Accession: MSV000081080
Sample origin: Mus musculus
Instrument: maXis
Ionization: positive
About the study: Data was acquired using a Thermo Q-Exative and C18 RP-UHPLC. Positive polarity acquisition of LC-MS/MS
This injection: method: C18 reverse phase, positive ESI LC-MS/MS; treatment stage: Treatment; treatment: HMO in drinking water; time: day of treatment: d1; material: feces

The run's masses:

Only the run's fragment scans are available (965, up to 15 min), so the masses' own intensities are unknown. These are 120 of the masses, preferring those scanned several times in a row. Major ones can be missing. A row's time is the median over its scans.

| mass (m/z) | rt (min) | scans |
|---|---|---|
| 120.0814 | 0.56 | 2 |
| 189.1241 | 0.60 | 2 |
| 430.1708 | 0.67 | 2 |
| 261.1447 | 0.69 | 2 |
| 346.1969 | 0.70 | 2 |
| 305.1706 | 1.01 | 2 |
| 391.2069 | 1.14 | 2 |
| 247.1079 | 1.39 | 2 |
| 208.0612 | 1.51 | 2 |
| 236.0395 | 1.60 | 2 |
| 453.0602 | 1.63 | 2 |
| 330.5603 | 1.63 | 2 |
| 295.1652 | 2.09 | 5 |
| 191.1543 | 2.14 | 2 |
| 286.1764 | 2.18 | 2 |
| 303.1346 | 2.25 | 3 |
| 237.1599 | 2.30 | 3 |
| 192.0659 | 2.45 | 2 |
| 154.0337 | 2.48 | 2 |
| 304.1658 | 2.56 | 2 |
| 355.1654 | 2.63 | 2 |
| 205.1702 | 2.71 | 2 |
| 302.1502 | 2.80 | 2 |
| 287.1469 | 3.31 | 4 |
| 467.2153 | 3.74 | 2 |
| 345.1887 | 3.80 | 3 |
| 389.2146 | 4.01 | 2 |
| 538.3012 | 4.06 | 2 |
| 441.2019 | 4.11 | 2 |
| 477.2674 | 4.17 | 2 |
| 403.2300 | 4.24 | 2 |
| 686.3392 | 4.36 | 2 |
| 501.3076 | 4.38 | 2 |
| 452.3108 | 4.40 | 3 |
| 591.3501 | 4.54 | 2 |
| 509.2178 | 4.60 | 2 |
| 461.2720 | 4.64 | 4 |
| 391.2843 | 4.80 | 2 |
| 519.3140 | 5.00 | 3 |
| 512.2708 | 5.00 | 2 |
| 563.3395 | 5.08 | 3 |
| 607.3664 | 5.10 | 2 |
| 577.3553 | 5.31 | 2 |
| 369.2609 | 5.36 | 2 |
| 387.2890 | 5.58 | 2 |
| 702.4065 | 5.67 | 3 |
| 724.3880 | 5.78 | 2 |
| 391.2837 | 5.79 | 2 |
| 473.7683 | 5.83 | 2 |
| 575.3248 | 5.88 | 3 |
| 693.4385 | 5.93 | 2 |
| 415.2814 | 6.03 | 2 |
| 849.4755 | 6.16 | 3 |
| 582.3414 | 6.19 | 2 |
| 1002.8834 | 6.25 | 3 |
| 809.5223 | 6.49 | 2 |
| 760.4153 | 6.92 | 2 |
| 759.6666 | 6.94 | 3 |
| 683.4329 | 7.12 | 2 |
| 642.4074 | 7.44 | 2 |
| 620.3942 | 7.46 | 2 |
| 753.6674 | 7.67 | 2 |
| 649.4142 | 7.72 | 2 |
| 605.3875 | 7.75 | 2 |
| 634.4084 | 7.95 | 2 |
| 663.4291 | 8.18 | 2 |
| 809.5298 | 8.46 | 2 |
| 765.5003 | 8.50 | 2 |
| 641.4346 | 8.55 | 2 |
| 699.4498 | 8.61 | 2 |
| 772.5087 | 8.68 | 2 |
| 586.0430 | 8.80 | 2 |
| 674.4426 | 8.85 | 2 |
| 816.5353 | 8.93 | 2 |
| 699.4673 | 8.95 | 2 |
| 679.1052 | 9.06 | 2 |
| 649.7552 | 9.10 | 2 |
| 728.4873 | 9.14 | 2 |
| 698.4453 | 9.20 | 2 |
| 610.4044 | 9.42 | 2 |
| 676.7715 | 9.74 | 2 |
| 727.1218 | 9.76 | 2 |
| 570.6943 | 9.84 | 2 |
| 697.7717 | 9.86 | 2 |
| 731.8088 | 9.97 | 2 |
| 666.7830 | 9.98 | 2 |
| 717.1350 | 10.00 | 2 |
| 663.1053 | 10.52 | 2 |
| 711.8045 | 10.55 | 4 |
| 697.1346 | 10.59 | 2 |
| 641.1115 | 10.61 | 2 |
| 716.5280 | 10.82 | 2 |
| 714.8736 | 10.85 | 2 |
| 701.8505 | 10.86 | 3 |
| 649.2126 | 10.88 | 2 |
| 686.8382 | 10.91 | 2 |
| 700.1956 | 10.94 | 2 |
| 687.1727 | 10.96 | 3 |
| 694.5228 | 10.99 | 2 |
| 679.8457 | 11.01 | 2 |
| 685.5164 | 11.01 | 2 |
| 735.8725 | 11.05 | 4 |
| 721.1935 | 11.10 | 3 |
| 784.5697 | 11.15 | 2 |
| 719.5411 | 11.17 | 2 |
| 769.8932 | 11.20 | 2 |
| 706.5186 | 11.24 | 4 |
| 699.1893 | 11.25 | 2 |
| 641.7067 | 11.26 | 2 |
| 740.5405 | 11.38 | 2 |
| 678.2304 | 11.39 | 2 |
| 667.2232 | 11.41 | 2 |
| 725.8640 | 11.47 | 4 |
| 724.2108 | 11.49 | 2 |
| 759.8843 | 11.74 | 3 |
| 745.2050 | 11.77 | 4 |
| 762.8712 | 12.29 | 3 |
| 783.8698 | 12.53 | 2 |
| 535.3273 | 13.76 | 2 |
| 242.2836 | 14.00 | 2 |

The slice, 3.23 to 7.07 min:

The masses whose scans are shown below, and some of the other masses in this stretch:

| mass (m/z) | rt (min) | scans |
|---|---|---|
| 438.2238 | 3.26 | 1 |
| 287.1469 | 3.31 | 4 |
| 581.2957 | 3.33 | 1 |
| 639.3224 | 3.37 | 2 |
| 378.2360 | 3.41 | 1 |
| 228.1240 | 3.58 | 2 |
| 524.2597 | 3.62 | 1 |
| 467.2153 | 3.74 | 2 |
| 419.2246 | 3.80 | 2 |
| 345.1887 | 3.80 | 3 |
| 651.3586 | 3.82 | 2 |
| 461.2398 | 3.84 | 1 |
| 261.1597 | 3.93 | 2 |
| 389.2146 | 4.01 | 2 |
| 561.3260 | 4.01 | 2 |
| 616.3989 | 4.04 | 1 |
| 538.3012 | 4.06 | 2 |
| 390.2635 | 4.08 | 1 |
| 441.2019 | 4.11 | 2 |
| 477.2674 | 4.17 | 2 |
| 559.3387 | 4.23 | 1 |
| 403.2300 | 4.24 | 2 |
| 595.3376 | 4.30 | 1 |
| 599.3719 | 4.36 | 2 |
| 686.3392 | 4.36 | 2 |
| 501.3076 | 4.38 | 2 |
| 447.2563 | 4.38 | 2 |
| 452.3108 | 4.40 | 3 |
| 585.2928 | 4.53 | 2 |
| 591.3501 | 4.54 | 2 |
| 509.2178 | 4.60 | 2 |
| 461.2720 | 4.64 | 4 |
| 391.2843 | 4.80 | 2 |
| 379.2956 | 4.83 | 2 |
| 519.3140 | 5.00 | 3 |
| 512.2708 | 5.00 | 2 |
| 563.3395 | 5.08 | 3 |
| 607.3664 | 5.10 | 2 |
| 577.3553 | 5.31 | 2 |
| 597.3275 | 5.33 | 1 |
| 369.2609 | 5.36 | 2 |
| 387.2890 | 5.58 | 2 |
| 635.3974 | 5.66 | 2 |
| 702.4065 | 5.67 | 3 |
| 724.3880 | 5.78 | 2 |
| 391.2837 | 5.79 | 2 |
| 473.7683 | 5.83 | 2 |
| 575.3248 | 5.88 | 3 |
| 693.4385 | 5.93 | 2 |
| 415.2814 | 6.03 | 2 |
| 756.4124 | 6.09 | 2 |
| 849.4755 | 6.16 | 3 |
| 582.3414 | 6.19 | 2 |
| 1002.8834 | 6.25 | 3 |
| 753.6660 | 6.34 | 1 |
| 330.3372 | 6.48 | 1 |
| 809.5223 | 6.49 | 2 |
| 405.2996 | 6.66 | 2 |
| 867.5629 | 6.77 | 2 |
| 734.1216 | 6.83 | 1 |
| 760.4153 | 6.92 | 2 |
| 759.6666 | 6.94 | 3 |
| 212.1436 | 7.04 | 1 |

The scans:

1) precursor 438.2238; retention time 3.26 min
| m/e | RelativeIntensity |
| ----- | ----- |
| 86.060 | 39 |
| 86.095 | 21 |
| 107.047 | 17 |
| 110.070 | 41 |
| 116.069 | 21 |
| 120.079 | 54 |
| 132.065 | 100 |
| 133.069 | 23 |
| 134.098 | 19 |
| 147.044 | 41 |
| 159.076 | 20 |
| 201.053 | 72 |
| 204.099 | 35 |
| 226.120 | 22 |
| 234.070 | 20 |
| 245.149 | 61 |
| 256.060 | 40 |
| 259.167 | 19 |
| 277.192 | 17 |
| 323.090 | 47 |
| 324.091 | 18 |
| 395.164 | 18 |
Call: Best ion formula, uncertain: C26H32NO5+. A better scan would help confirm this. Confidence 0.73.

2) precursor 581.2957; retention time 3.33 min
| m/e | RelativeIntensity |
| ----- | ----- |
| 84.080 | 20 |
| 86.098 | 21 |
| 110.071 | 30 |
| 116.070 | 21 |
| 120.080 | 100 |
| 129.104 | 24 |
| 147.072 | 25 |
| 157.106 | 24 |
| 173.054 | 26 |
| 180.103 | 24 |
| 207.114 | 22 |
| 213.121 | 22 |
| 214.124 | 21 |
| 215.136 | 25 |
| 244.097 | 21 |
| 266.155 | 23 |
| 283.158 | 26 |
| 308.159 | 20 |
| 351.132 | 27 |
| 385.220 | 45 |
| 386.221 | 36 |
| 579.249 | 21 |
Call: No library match. No confident formula. Fragments with one fitting formula: 173.054 C6H9N2O4+, 129.104 C6H13N2O+, 116.070 C5H10NO2+, 86.098 C5H12N+, 84.080 C5H10N+. Often a marker: 86.098 (leucine or isoleucine immonium), 84.080 (lysine or pipecolate immonium); isomers are possible.

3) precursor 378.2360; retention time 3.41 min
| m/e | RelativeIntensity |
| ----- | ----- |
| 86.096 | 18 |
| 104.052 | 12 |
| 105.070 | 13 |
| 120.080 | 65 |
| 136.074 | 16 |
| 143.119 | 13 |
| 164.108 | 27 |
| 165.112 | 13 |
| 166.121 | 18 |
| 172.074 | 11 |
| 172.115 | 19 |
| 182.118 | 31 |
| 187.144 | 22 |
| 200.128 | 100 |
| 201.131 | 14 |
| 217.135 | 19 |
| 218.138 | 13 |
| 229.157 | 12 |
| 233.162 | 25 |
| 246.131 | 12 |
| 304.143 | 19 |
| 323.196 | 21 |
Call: Ion C20H32N3O4+, likely [M+H]+ of C20H31N3O4; structure open. A better scan would help confirm this. Confidence 0.75.
Chance of each structure for C20H31N3O4 [M+H]+: Phe-Leu-Val, CC(C)CC(NC(=O)C(N)Cc1ccccc1)C(=O)NC(C(=O)O)C(C)C 5%; Ile-Phe-Val, CCC(C)C(N)C(=O)NC(Cc1ccccc1)C(=O)NC(C(=O)O)C(C)C 3%; Phe-Ile-Val, CCC(C)C(NC(=O)C(N)Cc1ccccc1)C(=O)NC(C(=O)O)C(C)C 3%; none of these 89%

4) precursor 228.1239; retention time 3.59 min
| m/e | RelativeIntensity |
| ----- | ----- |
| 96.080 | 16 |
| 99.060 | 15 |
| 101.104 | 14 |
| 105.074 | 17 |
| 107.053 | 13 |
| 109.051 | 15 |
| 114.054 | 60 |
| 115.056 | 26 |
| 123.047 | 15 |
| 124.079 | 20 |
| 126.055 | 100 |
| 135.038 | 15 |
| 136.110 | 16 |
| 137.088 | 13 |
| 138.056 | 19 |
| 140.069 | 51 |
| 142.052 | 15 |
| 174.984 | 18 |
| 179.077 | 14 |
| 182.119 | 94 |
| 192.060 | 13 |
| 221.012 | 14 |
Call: Fragment formulas: 182.119 C10H16NO2+, 126.055 C6H8NO2+. Ion formula C11H18NO4+; adduct and structure open. Some main peaks are unassigned, so the spectrum may be mixed.

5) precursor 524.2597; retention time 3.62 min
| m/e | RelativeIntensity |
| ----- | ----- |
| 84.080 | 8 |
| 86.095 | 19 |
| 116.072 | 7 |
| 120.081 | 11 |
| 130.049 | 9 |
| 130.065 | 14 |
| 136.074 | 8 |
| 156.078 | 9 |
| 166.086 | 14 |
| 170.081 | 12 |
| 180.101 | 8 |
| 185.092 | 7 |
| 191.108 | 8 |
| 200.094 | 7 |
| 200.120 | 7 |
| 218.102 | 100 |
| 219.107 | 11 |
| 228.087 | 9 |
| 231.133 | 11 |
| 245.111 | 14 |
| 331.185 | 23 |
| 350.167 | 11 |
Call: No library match. No confident formula. Fragments with one fitting formula: 130.065 C9H8N+, 120.081 C8H10N+, 116.072 C5H10NO2+, 84.080 C5H10N+.

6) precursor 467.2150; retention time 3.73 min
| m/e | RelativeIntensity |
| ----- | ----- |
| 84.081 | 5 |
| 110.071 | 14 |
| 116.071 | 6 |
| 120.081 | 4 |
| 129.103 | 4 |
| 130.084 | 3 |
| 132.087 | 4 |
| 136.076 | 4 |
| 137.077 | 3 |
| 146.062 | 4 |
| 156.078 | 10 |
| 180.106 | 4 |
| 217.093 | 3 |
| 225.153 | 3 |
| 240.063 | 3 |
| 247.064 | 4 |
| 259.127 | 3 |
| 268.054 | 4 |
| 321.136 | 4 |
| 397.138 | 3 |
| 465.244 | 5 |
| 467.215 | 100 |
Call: Best ion formula, uncertain: C24H32N2NaO6+. This ion alone may not settle the call. Confidence 0.73.

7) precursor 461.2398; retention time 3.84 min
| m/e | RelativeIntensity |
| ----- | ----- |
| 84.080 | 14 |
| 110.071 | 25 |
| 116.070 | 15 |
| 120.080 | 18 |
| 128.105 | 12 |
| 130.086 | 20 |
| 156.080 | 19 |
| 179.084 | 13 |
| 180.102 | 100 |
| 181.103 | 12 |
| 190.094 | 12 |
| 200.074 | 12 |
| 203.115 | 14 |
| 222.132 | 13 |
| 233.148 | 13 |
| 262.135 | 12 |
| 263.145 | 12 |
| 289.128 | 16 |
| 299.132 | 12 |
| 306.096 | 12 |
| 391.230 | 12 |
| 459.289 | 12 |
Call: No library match. Formula candidates: C23H33N4O6+ 0.11. Fragments with one fitting formula: 116.070 C5H10NO2+, 84.080 C5H10N+.

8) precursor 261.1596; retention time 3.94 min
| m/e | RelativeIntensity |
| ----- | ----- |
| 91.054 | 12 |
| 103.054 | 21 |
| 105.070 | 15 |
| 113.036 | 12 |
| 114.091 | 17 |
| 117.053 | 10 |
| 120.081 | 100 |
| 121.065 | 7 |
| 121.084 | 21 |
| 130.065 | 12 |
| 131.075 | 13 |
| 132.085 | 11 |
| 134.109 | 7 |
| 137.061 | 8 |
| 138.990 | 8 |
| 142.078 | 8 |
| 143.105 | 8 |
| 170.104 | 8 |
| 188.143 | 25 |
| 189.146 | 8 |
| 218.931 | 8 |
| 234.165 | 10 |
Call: Best ion formula, uncertain: C15H21N2O2+. May be an in-source fragment. Confidence 0.54.

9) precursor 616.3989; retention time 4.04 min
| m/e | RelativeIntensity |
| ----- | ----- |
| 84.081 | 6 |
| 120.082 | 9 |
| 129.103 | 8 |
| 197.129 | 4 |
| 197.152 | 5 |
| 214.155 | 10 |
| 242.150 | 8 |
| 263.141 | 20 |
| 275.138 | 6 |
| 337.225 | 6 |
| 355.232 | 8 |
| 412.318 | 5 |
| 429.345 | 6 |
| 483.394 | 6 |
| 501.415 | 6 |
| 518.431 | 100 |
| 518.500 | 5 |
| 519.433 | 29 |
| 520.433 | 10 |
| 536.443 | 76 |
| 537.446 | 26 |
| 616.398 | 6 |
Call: Ion C31H58N3O7S+, likely [M+H]+ of C31H57N3O7S; structure open. A better scan would help confirm this. Confidence 0.81.
Chance of each structure for C31H57N3O7S [M+H]+: CC(CCC(=O)NCCCCNCCCN)C1CCC2C3C(O)CC4CC(OS(=O)(=O)O)CCC4(C)C3CC(O)C12C (in silico) 5%; CC(CCC(=O)NCCCNCCCCN)C1CCC2C3C(O)CC4CC(OS(=O)(=O)O)CCC4(C)C3CC(O)C12C (in silico) 5%; none of these 90%

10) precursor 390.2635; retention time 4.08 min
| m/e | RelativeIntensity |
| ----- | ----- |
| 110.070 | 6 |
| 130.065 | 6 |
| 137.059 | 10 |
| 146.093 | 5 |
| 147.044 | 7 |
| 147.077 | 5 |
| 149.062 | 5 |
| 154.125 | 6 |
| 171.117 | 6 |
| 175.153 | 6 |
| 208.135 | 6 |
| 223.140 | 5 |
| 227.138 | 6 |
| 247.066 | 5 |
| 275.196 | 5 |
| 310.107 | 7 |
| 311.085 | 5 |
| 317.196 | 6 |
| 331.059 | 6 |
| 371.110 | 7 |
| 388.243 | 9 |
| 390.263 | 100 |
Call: Best ion formula, uncertain: C23H36NO4+. A better scan would help confirm this.

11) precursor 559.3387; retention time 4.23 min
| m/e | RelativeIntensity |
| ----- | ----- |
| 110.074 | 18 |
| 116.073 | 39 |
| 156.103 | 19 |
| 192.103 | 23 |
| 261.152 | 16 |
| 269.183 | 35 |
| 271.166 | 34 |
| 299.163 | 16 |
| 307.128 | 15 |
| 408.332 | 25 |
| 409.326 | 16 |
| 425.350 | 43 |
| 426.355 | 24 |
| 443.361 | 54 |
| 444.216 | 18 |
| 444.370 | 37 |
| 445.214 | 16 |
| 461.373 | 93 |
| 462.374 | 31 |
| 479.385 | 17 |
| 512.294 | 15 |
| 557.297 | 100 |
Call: Ion C28H51N2O7S+, likely [M+H]+ of C28H50N2O7S; structure open. Confidence 0.85. Likely class: Steroids and steroid derivatives. A better scan would help confirm this.
Chance of each structure for C28H50N2O7S [M+H]+: CC(CCC(=O)NCCCCN)C1CCC2C3C(O)CC4CC(OS(=O)(=O)O)CCC4(C)C3CC(O)C12C (in silico) 14%; CC(CCC(=O)NCCCCN)C1CCC2C3C(O)CC4CC(O)CCC4(C)C3CC(OS(=O)(=O)O)C12C (in silico) 3%; none of these 83%

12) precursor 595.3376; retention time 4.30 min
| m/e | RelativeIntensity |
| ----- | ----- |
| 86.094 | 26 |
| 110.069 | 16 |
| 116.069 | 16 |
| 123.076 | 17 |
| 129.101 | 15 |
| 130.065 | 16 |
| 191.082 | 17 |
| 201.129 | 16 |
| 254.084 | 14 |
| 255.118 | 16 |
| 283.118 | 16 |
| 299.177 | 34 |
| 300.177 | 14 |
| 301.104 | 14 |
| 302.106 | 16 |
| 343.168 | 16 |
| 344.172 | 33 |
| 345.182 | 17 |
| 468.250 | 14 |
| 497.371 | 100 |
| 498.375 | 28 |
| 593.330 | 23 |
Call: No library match. No confident formula. Fragments with one fitting formula: 130.065 C9H8N+, 116.069 C5H10NO2+. Often a marker: 130.065 (indole methylene); isomers are possible.

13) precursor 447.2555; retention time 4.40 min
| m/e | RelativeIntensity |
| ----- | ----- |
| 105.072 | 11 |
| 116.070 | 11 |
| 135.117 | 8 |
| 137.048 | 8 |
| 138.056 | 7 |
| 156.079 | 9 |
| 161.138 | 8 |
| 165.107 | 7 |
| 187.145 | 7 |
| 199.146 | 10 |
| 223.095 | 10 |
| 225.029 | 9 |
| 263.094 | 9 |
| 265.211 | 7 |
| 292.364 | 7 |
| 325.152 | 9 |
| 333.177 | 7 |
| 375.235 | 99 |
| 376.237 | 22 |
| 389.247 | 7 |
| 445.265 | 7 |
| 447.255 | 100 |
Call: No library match. No confident formula. Fragments with one fitting formula: 161.138 C6H17N4O+, 135.117 C10H15+, 116.070 C5H10NO2+.

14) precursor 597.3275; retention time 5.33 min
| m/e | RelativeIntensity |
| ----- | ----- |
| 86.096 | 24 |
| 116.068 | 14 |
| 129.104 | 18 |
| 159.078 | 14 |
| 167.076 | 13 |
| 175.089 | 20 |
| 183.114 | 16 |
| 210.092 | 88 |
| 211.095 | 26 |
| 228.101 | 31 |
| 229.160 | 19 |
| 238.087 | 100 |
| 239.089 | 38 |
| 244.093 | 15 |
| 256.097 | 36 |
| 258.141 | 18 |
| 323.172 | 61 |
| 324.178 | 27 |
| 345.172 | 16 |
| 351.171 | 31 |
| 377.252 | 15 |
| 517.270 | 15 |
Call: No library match. No confident formula. Fragments with one fitting formula: 129.104 C6H13N2O+, 86.096 C5H12N+. Often a marker: 86.096 (leucine or isoleucine immonium); isomers are possible.

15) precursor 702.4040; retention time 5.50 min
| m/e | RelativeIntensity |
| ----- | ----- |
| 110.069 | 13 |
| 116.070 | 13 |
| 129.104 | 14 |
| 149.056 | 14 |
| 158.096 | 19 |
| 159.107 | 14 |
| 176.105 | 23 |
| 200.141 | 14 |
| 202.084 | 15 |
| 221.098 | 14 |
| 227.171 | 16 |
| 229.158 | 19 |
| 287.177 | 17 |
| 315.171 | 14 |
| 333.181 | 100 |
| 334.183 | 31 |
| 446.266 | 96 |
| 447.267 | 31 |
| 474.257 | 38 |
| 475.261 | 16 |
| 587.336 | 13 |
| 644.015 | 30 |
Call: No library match. No confident formula. Fragments with one fitting formula: 116.070 C5H10NO2+.

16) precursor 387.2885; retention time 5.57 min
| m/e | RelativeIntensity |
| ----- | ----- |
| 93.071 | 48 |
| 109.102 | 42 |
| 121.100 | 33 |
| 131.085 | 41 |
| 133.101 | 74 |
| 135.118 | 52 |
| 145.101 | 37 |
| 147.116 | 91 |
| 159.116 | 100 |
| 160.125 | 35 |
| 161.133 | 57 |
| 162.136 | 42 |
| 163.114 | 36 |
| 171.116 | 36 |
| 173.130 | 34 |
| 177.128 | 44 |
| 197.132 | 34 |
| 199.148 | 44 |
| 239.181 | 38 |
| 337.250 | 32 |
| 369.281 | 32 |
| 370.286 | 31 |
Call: Assigned ions: 161.133 C12H17+, 159.116 C12H15+, 147.116 C11H15+, 133.101 C10H13+. [M+H-2H2O]+ of C25H42O5; a weak lead is COC(=O)CCC(C)C1CCC2C3C(O)C(O)C4CC(O)CCC4(C)C3CCC12C or something close to it. Confidence 0.69. Likely class: Steroids and steroid derivatives.
Chance of each structure for C25H42O5 [M+H-2H2O]+: COC(=O)CCC(C)C1CCC2C3C(O)C(O)C4CC(O)CCC4(C)C3CCC12C 18%; COC(=O)CCC(C)C1CCC2C3C(O)CC4(O)CC(O)CCC4(C)C3CCC12C 9%; none of these 73%

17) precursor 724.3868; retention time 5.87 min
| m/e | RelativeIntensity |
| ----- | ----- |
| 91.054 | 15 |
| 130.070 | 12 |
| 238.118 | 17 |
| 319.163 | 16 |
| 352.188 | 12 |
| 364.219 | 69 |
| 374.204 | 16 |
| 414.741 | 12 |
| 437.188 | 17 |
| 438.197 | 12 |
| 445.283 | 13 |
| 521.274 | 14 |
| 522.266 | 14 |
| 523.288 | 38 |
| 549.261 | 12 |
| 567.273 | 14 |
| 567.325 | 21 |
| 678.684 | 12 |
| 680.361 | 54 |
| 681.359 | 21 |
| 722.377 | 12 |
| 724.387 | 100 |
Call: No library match. No confident formula. Fragments with one fitting formula: 91.054 C7H7+. Often a marker: 91.054 (benzyl or tropylium); isomers are possible.

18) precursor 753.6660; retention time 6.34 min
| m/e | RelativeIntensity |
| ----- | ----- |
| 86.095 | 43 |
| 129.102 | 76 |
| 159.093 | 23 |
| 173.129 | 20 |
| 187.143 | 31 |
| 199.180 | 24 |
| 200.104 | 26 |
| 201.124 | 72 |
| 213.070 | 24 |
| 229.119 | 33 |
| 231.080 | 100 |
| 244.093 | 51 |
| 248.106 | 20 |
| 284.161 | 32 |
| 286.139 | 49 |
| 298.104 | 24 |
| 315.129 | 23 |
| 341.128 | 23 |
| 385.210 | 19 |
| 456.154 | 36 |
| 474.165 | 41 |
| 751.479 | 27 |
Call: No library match. No confident formula. Fragments with one fitting formula: 86.095 C5H12N+. Often a marker: 86.095 (leucine or isoleucine immonium); isomers are possible.

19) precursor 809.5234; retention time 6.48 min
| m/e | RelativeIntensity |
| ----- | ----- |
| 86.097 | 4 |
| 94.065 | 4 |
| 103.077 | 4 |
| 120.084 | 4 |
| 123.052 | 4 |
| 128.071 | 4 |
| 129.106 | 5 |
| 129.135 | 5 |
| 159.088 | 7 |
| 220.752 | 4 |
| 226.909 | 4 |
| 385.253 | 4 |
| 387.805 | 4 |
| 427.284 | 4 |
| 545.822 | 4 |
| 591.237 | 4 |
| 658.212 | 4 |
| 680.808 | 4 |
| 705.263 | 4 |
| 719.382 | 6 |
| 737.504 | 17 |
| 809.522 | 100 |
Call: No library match. No confident formula. Fragments with one fitting formula: 103.077 C5H11O2+, 94.065 C6H8N+, 86.097 C5H12N+. Often a marker: 86.097 (leucine or isoleucine immonium); isomers are possible.

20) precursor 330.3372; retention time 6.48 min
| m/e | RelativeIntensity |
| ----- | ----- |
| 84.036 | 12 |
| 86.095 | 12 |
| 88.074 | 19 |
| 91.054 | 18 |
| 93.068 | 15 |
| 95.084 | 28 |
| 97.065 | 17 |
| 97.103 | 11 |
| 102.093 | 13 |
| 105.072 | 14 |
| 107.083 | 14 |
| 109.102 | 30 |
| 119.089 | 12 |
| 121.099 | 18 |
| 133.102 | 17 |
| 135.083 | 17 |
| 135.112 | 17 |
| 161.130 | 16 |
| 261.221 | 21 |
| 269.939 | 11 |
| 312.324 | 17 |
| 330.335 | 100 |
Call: Best ion formula, uncertain: C20H44NO2+. A better scan would help confirm this. Some main peaks are unassigned, so the spectrum may be mixed.

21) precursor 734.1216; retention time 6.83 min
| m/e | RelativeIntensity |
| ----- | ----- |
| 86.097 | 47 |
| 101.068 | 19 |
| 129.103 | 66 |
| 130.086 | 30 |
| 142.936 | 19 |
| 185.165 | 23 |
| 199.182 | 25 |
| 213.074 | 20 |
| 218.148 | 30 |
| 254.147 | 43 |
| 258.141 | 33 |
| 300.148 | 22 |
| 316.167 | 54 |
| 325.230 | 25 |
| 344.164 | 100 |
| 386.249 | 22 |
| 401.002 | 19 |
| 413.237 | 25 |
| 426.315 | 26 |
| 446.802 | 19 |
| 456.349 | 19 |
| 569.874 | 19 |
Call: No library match. No confident formula. Fragments with one fitting formula: 129.103 C6H13N2O+, 86.097 C5H12N+. Often a marker: 86.097 (leucine or isoleucine immonium); isomers are possible.

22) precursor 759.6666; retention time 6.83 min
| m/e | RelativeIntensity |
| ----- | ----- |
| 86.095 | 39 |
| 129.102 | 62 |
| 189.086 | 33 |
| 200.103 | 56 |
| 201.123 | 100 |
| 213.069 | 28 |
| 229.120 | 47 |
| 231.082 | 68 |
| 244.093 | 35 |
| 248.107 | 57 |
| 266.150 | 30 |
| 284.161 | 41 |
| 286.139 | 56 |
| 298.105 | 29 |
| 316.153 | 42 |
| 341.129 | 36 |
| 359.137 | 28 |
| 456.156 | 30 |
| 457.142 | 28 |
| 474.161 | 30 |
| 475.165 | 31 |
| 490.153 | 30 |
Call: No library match. No confident formula. Fragments with one fitting formula: 86.095 C5H12N+. Often a marker: 86.095 (leucine or isoleucine immonium); isomers are possible.

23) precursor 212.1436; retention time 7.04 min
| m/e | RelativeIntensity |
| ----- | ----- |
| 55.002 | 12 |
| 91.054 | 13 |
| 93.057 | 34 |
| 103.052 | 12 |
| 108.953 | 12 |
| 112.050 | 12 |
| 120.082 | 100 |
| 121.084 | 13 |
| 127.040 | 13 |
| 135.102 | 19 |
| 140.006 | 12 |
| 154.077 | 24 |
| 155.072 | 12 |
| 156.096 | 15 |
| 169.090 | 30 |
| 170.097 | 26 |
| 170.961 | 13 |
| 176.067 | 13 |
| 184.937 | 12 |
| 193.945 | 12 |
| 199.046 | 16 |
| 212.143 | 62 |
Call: Fragment formulas: 170.097 C12H12N+, 120.082 C8H10N+, 91.054 C7H7+. Ion C15H18N+, likely [M+H]+ of C15H17N; structure open.

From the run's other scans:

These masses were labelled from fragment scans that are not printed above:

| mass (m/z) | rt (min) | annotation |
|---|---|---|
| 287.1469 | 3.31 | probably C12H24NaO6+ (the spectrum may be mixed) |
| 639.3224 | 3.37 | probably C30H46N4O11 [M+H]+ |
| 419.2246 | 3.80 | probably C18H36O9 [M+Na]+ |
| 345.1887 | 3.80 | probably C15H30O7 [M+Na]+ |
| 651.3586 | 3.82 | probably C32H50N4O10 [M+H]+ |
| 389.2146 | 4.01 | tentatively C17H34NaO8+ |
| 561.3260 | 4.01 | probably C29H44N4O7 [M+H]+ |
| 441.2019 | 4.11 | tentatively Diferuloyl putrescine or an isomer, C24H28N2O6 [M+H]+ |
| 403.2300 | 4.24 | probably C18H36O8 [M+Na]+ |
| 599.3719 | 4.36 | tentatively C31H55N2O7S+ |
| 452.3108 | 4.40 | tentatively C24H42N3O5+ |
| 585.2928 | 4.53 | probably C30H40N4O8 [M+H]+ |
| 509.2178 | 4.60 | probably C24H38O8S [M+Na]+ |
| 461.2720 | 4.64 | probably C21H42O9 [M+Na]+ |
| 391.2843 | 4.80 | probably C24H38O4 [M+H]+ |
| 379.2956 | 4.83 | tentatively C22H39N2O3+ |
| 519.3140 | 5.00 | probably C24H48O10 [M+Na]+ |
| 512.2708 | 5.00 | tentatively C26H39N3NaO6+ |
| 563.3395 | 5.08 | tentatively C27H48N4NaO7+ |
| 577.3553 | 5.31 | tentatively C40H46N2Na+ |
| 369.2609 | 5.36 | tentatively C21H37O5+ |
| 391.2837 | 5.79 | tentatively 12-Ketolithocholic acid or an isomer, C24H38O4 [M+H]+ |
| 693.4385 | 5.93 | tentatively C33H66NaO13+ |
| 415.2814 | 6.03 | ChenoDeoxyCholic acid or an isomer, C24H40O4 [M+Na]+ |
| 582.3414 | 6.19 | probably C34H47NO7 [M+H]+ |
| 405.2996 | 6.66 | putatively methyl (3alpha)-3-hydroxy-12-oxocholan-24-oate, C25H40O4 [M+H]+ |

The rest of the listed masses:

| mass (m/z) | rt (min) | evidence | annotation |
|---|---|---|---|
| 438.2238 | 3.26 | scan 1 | tentatively C26H32NO5+ |
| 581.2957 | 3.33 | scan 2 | no label |
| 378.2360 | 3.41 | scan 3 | probably C20H31N3O4 [M+H]+ |
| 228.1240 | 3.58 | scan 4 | probably C11H18NO4+ (the spectrum may be mixed) |
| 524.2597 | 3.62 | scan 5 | no label |
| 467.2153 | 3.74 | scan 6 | tentatively C24H32N2NaO6+ |
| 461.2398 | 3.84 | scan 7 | no label |
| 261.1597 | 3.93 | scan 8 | tentatively C15H21N2O2+ |
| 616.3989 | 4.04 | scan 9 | probably C31H57N3O7S [M+H]+ |
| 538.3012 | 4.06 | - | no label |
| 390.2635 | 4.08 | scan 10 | tentatively C23H36NO4+ |
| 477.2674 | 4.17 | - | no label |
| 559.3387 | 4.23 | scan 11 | probably C28H50N2O7S [M+H]+ |
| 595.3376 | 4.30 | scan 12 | no label |
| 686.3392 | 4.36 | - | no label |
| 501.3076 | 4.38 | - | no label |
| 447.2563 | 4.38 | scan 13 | no label |
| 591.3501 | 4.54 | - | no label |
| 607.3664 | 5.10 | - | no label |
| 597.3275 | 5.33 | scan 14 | no label |
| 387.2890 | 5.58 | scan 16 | tentatively COC(=O)CCC(C)C1CCC2C3C(O)C(O)C4CC(O)CCC4(C)C3CCC12C or an isomer, C25H42O5 [M+H-2H2O]+ |
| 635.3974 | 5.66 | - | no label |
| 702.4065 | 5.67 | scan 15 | no label |
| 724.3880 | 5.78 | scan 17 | no label |
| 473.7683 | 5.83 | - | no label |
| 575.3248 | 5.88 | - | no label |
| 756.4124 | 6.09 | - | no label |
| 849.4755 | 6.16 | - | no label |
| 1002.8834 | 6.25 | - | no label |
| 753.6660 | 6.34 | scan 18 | no label |
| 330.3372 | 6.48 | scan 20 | tentatively C20H44NO2+ (the spectrum may be mixed) |
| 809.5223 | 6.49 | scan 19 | no label |
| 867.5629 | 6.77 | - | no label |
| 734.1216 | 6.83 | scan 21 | no label |
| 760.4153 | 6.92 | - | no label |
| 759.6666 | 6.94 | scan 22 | no label |
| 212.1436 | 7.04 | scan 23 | probably C15H17N [M+H]+ |